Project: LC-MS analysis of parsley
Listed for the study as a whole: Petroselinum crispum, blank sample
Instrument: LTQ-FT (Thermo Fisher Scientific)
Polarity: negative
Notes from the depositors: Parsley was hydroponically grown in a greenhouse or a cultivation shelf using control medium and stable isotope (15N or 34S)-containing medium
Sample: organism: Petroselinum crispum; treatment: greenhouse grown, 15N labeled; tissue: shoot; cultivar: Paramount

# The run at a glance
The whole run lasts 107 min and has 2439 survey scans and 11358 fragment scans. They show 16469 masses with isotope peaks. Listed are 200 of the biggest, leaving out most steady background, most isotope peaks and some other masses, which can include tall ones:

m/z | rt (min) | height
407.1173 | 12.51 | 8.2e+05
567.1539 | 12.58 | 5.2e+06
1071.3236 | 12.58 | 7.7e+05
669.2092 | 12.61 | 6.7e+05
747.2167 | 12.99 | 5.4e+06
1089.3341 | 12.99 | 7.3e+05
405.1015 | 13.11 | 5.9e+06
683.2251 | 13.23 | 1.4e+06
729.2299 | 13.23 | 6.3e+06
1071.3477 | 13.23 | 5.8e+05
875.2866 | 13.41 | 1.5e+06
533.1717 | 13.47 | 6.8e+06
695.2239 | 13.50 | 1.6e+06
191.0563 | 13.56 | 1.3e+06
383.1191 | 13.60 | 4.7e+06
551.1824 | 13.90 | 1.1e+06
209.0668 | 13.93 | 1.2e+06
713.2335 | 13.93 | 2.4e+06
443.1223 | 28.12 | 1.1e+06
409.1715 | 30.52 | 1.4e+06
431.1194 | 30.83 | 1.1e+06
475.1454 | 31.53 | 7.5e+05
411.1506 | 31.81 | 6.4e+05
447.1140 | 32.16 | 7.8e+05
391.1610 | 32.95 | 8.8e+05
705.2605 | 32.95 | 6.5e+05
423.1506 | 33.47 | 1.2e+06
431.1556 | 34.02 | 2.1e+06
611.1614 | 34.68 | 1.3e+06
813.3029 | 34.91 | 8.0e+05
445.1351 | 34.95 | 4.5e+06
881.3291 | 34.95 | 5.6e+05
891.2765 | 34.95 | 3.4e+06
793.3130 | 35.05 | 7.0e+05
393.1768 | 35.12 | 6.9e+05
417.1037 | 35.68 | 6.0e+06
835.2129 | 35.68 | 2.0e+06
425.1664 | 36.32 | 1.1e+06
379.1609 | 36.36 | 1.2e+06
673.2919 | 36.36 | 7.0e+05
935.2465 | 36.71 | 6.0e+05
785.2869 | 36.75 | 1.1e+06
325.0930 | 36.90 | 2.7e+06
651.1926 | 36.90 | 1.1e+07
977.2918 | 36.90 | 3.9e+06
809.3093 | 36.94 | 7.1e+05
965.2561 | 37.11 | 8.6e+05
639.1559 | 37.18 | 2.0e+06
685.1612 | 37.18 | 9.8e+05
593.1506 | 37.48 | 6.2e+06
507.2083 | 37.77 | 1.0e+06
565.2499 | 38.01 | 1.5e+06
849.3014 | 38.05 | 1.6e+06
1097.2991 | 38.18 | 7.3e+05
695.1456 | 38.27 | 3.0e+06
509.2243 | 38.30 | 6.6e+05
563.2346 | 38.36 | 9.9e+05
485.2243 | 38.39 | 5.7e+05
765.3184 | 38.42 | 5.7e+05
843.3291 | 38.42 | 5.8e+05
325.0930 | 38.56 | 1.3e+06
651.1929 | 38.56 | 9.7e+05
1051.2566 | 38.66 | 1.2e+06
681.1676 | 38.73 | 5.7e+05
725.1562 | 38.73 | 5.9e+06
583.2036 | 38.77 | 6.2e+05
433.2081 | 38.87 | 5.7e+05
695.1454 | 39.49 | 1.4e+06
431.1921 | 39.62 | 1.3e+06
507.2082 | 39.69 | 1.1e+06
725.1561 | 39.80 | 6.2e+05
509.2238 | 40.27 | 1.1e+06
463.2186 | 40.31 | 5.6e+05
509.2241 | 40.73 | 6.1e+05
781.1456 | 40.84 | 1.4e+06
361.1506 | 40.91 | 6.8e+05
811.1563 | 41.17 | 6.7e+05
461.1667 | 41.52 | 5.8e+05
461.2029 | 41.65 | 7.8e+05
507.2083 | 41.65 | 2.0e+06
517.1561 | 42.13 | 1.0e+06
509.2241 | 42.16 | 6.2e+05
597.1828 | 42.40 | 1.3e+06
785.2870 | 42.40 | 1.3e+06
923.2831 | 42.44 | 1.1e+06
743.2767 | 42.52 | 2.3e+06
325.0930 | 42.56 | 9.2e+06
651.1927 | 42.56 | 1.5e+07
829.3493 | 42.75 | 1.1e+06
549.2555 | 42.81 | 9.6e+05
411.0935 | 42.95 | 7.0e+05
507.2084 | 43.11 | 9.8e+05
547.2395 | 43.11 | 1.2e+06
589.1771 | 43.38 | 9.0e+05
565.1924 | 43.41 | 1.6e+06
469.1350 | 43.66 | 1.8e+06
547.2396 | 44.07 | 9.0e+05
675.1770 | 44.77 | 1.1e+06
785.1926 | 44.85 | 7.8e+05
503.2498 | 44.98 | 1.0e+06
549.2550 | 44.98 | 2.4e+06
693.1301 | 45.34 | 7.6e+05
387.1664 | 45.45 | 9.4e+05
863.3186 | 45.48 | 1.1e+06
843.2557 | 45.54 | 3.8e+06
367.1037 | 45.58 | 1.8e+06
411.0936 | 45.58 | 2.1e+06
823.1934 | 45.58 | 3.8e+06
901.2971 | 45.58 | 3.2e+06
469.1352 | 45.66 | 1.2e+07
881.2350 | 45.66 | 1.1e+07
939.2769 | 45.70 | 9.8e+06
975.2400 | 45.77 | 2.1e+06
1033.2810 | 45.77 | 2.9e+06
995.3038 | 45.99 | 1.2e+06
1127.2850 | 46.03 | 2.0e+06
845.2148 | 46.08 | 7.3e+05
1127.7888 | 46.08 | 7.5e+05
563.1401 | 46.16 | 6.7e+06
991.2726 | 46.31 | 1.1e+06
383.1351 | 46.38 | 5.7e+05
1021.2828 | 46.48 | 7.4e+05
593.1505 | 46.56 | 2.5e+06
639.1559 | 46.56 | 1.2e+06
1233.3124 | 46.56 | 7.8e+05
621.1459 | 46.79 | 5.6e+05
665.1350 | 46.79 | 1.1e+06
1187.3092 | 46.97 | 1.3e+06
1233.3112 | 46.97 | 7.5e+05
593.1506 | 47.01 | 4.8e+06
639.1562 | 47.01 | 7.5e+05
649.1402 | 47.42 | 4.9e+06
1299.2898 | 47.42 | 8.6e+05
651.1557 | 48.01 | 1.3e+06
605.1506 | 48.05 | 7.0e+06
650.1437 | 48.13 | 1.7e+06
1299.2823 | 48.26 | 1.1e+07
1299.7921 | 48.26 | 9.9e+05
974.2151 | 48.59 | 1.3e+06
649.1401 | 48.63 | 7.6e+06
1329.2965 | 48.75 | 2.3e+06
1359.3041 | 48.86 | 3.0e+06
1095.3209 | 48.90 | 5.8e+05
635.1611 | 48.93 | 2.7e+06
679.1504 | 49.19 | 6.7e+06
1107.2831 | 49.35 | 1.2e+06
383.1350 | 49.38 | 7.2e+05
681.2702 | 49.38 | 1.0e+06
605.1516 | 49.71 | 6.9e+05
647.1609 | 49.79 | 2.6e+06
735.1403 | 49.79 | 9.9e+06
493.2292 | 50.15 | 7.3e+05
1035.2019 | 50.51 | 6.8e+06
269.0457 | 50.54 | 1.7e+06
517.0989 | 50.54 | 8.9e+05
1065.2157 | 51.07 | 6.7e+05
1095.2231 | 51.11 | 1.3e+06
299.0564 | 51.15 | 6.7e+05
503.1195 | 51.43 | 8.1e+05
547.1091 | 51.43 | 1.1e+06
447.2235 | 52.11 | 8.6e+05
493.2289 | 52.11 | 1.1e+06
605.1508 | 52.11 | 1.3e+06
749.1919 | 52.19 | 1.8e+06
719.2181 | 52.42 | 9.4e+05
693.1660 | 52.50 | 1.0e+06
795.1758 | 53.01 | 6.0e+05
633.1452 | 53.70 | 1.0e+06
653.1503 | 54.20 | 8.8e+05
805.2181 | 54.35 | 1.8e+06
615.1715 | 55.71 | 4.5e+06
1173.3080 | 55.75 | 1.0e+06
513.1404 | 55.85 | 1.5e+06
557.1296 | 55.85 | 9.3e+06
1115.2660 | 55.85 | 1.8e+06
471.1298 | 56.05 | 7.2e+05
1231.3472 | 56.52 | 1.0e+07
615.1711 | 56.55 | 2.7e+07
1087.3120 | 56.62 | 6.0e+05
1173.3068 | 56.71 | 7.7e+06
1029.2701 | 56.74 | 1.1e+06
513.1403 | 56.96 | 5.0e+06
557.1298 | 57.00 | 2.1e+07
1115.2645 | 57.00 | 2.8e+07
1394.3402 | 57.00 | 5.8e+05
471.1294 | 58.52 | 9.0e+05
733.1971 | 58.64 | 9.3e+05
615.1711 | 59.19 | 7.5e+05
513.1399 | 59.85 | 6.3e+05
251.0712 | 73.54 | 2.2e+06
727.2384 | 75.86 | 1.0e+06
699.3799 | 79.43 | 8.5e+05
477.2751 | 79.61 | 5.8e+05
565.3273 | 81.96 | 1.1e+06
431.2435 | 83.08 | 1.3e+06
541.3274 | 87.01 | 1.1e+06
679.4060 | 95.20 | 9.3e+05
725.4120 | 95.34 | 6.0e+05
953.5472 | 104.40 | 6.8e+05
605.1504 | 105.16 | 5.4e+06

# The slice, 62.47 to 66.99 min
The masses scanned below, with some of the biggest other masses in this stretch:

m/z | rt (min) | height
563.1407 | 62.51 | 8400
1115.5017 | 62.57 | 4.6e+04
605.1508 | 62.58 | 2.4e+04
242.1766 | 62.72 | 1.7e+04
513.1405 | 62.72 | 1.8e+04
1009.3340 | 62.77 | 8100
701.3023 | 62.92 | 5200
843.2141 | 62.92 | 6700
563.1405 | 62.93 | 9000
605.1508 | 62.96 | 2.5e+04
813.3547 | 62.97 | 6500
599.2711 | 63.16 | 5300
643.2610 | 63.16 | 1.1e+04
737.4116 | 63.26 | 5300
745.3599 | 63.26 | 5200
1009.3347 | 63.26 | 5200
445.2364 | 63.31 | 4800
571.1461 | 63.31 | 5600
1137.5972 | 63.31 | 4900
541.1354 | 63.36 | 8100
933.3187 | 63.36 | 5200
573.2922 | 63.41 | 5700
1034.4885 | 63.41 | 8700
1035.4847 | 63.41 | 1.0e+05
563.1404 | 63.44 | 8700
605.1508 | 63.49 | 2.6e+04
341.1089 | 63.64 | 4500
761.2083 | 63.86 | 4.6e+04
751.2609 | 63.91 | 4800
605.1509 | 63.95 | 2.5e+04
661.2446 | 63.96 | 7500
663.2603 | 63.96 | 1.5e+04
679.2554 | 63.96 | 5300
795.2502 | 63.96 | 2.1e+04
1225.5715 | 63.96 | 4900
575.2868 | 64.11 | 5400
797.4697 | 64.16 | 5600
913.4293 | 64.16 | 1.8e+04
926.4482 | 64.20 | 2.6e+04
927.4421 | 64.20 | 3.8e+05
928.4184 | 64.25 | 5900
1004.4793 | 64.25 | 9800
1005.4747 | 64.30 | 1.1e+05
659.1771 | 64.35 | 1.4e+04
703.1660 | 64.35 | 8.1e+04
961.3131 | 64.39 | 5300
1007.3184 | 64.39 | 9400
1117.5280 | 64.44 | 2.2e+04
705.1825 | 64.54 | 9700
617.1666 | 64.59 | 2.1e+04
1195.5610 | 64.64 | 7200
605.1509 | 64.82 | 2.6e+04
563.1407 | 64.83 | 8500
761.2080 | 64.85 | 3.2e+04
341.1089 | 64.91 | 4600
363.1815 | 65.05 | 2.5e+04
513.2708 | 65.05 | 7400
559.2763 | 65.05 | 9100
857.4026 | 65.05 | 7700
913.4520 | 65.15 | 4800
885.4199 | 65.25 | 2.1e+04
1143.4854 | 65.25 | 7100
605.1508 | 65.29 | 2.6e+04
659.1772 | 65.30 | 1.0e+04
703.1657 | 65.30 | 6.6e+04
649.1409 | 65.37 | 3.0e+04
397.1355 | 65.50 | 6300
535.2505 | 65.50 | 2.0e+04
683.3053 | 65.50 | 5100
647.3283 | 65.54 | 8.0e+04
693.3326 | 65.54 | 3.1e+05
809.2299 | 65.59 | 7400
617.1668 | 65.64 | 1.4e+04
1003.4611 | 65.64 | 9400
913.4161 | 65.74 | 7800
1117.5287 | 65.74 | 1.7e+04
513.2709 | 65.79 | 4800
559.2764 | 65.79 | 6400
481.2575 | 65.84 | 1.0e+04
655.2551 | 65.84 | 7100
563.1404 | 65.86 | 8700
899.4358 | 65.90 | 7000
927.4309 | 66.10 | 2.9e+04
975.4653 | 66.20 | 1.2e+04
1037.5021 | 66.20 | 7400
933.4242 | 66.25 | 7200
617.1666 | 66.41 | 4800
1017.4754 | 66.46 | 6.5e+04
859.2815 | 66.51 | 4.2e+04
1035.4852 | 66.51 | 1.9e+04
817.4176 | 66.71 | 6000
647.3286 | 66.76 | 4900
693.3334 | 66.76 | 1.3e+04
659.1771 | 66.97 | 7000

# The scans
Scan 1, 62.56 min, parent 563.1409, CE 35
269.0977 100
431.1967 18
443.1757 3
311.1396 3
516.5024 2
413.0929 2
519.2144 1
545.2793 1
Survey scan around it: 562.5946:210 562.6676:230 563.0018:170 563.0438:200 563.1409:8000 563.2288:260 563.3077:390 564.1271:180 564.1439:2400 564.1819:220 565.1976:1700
Ion C26H27O14-, likely [M-H]- of C26H28O14; structure open. A better scan would help confirm this.
Peak formulas, by exact mass:
  269.0977 C20H13O-

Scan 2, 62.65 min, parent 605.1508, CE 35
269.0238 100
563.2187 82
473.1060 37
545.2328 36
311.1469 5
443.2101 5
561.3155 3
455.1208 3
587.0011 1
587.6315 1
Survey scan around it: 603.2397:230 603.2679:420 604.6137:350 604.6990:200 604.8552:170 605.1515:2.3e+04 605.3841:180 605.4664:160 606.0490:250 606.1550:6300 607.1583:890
Ion formula probably C28H29O15-. A better scan would help confirm this.

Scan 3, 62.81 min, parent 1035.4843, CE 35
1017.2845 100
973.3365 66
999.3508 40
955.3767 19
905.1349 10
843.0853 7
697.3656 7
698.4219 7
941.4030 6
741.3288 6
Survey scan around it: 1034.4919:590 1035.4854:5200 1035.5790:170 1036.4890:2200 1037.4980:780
Ion formula probably C49H81O19P2-. Much of the strong signal is not assigned to this ion.

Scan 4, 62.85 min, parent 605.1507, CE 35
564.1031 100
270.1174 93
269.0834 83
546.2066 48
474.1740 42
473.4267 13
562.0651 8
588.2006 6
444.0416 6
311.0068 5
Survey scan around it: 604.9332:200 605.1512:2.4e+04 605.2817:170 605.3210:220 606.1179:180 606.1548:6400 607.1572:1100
Ion formula probably C28H29O15-. Much of the strong signal is not assigned to this ion.

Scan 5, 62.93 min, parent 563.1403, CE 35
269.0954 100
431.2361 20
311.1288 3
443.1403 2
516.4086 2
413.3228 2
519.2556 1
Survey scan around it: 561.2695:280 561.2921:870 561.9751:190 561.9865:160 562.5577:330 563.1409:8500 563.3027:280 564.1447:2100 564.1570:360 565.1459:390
Composition C26H27O14-; not identified further. A better scan would help confirm this.

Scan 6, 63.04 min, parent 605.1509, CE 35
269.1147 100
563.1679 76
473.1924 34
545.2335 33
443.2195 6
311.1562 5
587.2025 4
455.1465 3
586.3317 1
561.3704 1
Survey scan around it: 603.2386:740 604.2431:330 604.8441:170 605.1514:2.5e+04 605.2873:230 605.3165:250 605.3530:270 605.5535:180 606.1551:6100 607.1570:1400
Ion formula probably C28H29O15-. A better scan would help confirm this. Much of the strong signal is not assigned to this ion.

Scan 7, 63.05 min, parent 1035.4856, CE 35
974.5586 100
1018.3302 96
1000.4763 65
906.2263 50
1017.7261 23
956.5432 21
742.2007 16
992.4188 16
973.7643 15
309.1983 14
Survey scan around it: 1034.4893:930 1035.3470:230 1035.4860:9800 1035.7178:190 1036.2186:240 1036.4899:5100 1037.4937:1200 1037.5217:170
Ion formula probably C49H81O19P2-. Much of the strong signal is not assigned to this ion.

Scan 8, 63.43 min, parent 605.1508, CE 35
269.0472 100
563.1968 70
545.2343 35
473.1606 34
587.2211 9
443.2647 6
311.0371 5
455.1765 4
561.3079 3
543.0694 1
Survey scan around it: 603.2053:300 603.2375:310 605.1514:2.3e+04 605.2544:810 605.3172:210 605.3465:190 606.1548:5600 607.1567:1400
Ion formula probably C28H29O15-. A better scan would help confirm this. Much of the strong signal is not assigned to this ion.

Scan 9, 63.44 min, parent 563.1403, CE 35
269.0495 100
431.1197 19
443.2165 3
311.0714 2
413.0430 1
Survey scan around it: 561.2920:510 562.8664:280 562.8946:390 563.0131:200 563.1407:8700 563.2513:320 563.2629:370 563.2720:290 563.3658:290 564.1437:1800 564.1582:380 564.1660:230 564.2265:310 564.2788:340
Composition C26H27O14-; not identified further. A better scan would help confirm this.

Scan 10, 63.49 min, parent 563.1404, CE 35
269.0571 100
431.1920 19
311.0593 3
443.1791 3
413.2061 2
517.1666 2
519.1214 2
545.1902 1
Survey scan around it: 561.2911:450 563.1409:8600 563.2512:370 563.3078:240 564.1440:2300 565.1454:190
Composition C26H27O14-; not identified further. A better scan would help confirm this. Much of the strong signal is not assigned to this ion.

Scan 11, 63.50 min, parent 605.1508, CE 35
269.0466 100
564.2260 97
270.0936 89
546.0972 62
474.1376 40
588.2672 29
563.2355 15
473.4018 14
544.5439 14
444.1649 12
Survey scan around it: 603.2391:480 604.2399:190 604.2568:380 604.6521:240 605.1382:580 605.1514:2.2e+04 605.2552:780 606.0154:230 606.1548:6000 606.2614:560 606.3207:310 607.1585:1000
Ion formula probably C28H29O15-.

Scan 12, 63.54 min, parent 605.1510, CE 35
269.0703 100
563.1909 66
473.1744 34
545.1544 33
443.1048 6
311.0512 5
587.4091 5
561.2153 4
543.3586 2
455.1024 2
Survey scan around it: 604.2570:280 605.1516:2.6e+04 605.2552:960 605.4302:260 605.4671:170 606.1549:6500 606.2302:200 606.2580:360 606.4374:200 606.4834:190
Ion formula probably C28H29O15-. A better scan would help confirm this. Much of the strong signal is not assigned to this ion.

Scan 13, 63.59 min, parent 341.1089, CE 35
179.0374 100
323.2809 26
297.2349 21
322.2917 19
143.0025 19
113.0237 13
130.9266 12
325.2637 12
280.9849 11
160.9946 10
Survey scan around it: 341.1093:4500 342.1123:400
Tentative formulas, best first: C13H17N4O7- 0.11. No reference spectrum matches.

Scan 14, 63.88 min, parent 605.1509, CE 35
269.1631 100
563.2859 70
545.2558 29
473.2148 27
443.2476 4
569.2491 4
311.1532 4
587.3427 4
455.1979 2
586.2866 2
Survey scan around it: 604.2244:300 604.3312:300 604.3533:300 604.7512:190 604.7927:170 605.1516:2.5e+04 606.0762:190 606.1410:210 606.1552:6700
Ion formula probably C28H29O15-. A better scan would help confirm this. Much of the strong signal is not assigned to this ion.

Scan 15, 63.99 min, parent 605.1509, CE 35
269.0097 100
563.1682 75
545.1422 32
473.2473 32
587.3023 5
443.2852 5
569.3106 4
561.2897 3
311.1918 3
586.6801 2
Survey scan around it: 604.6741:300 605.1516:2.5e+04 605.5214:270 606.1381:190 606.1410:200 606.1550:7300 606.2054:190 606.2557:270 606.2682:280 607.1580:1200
Ion formula probably C28H29O15-. Much of the strong signal is not assigned to this ion.

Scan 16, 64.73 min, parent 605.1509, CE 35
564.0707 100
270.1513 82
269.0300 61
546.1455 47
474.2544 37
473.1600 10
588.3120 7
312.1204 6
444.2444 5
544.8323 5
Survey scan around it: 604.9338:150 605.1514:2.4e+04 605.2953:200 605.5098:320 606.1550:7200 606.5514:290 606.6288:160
Ion formula probably C28H29O15-. A better scan would help confirm this. Much of the strong signal is not assigned to this ion.

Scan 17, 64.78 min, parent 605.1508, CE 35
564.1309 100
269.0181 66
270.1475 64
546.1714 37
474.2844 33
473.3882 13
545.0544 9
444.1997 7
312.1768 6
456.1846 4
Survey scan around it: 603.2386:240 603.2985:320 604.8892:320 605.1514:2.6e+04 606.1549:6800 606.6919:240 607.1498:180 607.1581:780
Ion formula probably C28H29O15-. A better scan would help confirm this. Much of the strong signal is not assigned to this ion.

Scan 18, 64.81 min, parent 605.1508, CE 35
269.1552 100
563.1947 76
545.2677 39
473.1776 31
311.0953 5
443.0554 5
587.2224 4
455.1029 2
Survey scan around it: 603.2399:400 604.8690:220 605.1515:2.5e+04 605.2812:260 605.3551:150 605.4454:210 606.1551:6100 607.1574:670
Ion formula probably C28H29O15-. A better scan would help confirm this.

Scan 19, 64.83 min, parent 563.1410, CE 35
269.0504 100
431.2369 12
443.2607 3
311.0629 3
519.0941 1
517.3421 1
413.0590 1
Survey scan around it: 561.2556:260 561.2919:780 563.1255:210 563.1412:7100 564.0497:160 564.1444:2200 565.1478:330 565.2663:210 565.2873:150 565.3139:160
Composition C26H27O14-; not identified further.
Peak formulas, by exact mass:
  269.0504 C8H13O10-
Chance of each structure for C26H28O14 [M-H]-:
  Apiin, O=c1cc(-c2ccc(O)cc2)oc2cc(OC3OC(CO)C(O)C(O)C3OC3OCC(O)(CO)C3O)cc(O)c12: 13%
  not listed: 87%

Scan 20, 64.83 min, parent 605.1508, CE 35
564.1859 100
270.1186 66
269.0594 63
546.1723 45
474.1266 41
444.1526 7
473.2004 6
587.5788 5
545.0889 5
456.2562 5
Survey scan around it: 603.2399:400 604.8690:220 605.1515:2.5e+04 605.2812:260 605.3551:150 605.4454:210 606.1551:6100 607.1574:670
Ion formula probably C28H29O15-. A better scan would help confirm this. Much of the strong signal is not assigned to this ion.

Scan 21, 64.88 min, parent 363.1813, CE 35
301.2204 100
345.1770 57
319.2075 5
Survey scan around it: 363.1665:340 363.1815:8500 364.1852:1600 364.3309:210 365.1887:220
Ion formula probably C20H27O6-. Much of the strong signal is not assigned to this ion.

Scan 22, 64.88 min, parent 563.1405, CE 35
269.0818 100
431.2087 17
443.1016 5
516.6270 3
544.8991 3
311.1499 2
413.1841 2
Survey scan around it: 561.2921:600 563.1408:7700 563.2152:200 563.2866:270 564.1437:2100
Composition C26H27O14-; not identified further. A better scan would help confirm this.
Peak formulas, by exact mass:
  269.0818 C16H13O4-
Chance of each structure for C26H28O14 [M-H]-:
  Apiin, O=c1cc(-c2ccc(O)cc2)oc2cc(OC3OC(CO)C(O)C(O)C3OC3OCC(O)(CO)C3O)cc(O)c12: 12%
  not listed: 88%

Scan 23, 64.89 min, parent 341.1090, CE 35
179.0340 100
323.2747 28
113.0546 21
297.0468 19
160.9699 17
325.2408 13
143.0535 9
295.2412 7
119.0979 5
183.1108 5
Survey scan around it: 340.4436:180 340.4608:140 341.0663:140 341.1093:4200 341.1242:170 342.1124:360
Tentative formulas, best first: C13H17N4O7- 0.11. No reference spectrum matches.

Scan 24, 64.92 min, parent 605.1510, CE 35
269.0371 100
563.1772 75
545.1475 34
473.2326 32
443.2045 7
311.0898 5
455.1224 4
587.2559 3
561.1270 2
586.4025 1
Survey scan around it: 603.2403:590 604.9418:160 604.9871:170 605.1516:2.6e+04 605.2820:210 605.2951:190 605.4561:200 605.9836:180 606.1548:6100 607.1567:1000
Ion formula probably C28H29O15-. A better scan would help confirm this.

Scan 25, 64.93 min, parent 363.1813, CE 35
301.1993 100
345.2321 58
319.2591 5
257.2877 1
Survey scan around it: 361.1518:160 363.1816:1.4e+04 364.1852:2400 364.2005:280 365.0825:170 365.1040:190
Ion formula probably C20H27O6-. Much of the strong signal is not assigned to this ion.

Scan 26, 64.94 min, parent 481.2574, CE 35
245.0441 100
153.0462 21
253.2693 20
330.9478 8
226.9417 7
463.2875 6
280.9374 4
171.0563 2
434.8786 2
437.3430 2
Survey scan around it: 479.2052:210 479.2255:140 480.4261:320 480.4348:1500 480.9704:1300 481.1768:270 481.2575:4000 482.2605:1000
Probably LPG 16:1, C22H43O9P, as [M-H]-. A better scan would help confirm this.
Peak formulas, by exact mass:
  245.0441 C6H14O8P-

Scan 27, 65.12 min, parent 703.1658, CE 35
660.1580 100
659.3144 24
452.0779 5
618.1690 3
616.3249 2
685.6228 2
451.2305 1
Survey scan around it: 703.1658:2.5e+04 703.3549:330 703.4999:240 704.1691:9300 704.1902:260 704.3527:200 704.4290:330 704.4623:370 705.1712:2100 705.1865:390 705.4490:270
Tentative formulas, best first: C28H35N2O17S- 0.64. Top candidate: [M-H]- of C28H36N2O17S. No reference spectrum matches.

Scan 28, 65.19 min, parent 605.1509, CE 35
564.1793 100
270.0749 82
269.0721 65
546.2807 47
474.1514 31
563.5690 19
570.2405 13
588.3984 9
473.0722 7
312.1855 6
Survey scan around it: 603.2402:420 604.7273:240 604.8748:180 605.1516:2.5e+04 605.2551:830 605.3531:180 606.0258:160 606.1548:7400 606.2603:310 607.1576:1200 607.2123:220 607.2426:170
Ion formula probably C28H29O15-. Much of the strong signal is not assigned to this ion.

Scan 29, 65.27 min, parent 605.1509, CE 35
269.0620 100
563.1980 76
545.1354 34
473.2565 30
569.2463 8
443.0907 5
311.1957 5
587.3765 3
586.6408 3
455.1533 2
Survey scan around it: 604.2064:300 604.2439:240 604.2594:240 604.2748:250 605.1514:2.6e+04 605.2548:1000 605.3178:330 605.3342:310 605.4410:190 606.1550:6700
Ion formula probably C28H29O15-.

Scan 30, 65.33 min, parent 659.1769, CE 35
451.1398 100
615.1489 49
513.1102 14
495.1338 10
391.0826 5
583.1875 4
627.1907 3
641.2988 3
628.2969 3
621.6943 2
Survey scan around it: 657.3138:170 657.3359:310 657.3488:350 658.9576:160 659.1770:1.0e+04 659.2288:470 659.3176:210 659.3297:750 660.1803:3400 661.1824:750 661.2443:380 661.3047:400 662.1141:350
Tentative formulas, best first: C27H35N2O15S- 0.16. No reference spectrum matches.

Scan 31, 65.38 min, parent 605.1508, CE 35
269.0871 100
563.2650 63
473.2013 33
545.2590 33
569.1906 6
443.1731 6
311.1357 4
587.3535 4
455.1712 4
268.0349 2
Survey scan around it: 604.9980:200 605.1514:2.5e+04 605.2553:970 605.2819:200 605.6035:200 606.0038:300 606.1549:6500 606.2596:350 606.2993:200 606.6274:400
Ion formula probably C28H29O15-. A better scan would help confirm this. Much of the strong signal is not assigned to this ion.

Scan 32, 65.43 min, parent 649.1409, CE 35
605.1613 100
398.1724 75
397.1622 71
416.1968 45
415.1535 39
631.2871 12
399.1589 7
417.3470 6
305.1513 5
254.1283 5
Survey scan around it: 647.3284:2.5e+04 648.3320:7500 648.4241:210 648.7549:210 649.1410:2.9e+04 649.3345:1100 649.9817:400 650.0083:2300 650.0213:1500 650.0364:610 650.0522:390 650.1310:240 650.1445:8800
Tentative formulas, best first: C21H35N2O17P2- 0.21. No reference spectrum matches.

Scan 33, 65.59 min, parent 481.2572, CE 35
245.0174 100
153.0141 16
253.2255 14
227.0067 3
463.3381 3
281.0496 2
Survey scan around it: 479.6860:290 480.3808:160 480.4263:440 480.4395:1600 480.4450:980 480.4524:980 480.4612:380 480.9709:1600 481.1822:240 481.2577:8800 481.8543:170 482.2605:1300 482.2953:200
Composition C22H42O9P-; not identified further. A better scan would help confirm this.

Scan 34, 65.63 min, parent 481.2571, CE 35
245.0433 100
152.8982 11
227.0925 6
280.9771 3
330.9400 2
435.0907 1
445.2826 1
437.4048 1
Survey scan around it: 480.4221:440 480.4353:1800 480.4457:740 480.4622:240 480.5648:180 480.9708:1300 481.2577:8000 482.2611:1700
A weak lead: LPG 16:1, C22H43O9P, [M-H]-.
Peak formulas, by exact mass:
  245.0433 C6H14O8P-
  227.0925 C11H15O5-

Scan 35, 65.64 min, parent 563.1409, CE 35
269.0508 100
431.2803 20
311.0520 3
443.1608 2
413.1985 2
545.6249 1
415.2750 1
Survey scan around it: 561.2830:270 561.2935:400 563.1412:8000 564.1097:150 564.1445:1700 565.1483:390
Composition C26H27O14-; not identified further. A better scan would help confirm this.
Peak formulas, by exact mass:
  269.0508 C8H13O10-
Chance of each structure for C26H28O14 [M-H]-:
  Apiin, O=c1cc(-c2ccc(O)cc2)oc2cc(OC3OC(CO)C(O)C(O)C3OC3OCC(O)(CO)C3O)cc(O)c12: 12%
  O=c1cc(-c2ccc(O)cc2)oc2cc(OC3OC(CO)C(OC4OCC(O)(CO)C4O)C(O)C3O)cc(O)c12: 3%
  not listed: 85%

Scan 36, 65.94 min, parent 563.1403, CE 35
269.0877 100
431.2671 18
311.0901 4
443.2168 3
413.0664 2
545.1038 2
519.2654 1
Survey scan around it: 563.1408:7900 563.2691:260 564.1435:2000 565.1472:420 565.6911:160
Ion C26H27O14-, likely [M-H]- of C26H28O14; structure open. A better scan would help confirm this.
Peak formulas, by exact mass:
  269.0877 C9H17O9-
Chance of each structure for C26H28O14 [M-H]-:
  Apiin, O=c1cc(-c2ccc(O)cc2)oc2cc(OC3OC(CO)C(O)C(O)C3OC3OCC(O)(CO)C3O)cc(O)c12: 16%
  not listed: 84%

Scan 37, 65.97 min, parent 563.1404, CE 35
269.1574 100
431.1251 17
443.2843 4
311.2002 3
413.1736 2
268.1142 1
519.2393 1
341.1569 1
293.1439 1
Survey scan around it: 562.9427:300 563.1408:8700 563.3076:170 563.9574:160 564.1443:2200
Composition C26H27O14-; not identified further. A better scan would help confirm this. Much of the strong signal is not assigned to this ion.

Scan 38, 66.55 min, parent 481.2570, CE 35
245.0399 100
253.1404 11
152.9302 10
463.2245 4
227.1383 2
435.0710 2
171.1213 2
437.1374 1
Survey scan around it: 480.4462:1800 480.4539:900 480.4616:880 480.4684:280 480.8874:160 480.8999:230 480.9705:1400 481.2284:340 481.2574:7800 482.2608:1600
Ion formula probably C22H42O9P-.

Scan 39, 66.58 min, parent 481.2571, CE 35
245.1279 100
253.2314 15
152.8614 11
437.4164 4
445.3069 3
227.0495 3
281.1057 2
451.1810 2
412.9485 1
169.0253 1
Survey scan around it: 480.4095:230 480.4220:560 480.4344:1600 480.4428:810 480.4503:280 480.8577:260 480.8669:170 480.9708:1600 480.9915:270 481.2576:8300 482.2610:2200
Ion formula probably C22H42O9P-. A better scan would help confirm this. Much of the strong signal is not assigned to this ion.

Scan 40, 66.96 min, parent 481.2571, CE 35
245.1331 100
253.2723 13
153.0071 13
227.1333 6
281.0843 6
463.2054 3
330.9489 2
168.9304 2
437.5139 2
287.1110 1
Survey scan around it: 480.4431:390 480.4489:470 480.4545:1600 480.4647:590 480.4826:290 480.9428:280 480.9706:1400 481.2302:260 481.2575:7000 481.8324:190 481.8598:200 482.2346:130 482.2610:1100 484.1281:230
Ion formula probably C22H42O9P-. A better scan would help confirm this.
Peak formulas, by exact mass:
  245.1331 C19H17-

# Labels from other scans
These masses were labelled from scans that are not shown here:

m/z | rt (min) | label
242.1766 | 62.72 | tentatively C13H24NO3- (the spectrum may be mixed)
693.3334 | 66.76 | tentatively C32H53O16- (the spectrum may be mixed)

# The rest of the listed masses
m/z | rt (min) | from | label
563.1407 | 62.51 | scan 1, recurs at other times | probably C26H28O14 [M-H]- (perhaps background, or a peak's tail)
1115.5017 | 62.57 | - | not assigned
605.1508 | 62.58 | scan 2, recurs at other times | tentatively C28H29O15- (perhaps background, or a peak's tail)
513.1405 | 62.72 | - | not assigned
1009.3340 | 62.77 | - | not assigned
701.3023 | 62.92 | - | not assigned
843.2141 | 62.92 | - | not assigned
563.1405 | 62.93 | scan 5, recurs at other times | probably C26H27O14- (perhaps background, or a peak's tail)
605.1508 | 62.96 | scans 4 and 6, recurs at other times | tentatively C28H29O15- (the spectrum may be mixed) (perhaps background, or a peak's tail)
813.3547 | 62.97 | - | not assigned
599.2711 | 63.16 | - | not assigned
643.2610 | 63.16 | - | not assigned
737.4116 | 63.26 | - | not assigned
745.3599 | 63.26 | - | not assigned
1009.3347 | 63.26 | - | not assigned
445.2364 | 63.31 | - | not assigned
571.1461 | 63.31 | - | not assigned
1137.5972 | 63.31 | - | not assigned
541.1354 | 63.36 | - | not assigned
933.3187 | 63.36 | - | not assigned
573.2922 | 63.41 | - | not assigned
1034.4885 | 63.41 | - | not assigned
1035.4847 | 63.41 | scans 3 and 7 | tentatively C49H81O19P2- (the spectrum may be mixed)
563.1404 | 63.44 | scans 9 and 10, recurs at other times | probably C26H27O14- (perhaps background, or a peak's tail)
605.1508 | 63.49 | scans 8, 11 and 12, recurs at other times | tentatively C28H29O15- (the spectrum may be mixed) (perhaps background, or a peak's tail)
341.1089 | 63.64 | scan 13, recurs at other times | not assigned (perhaps background, or a peak's tail)
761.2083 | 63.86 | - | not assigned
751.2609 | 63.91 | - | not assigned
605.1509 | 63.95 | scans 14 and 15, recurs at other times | tentatively C28H29O15- (the spectrum may be mixed) (perhaps background, or a peak's tail)
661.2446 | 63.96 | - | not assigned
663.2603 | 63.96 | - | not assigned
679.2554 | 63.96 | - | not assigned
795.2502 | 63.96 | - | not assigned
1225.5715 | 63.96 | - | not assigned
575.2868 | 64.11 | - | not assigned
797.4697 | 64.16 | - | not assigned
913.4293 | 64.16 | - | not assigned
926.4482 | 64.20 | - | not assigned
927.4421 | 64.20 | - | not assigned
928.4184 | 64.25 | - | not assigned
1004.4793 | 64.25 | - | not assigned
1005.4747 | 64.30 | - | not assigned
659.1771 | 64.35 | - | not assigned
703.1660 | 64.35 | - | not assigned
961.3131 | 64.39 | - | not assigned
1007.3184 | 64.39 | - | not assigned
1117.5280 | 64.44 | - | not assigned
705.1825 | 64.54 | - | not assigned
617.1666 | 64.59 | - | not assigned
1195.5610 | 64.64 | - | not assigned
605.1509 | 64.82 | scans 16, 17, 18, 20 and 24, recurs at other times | tentatively C28H29O15- (the spectrum may be mixed) (perhaps background, or a peak's tail)
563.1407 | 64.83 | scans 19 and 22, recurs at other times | C26H27O14- (perhaps background, or a peak's tail)
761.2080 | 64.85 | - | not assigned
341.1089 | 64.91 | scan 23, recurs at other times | not assigned (perhaps background, or a peak's tail)
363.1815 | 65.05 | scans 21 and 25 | tentatively C20H27O6- (the spectrum may be mixed)
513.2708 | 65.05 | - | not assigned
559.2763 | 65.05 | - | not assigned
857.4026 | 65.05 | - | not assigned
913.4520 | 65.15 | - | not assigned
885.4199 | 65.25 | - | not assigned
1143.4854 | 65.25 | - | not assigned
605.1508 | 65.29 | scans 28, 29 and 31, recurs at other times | tentatively C28H29O15- (the spectrum may be mixed) (perhaps background, or a peak's tail)
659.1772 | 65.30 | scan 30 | not assigned
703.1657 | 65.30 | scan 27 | not assigned
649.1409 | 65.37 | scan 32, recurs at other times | not assigned (perhaps background, or a peak's tail)
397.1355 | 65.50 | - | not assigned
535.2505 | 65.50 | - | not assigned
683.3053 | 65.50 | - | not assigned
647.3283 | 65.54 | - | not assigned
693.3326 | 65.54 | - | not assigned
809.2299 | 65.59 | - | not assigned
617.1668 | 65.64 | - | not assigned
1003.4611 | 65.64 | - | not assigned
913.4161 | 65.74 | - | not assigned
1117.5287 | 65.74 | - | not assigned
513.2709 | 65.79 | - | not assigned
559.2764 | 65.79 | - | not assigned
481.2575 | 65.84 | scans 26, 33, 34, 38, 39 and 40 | likely LPG 16:1, C22H43O9P [M-H]-
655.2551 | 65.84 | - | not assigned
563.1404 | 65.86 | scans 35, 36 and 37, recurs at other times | probably C26H28O14 [M-H]- (perhaps background, or a peak's tail)
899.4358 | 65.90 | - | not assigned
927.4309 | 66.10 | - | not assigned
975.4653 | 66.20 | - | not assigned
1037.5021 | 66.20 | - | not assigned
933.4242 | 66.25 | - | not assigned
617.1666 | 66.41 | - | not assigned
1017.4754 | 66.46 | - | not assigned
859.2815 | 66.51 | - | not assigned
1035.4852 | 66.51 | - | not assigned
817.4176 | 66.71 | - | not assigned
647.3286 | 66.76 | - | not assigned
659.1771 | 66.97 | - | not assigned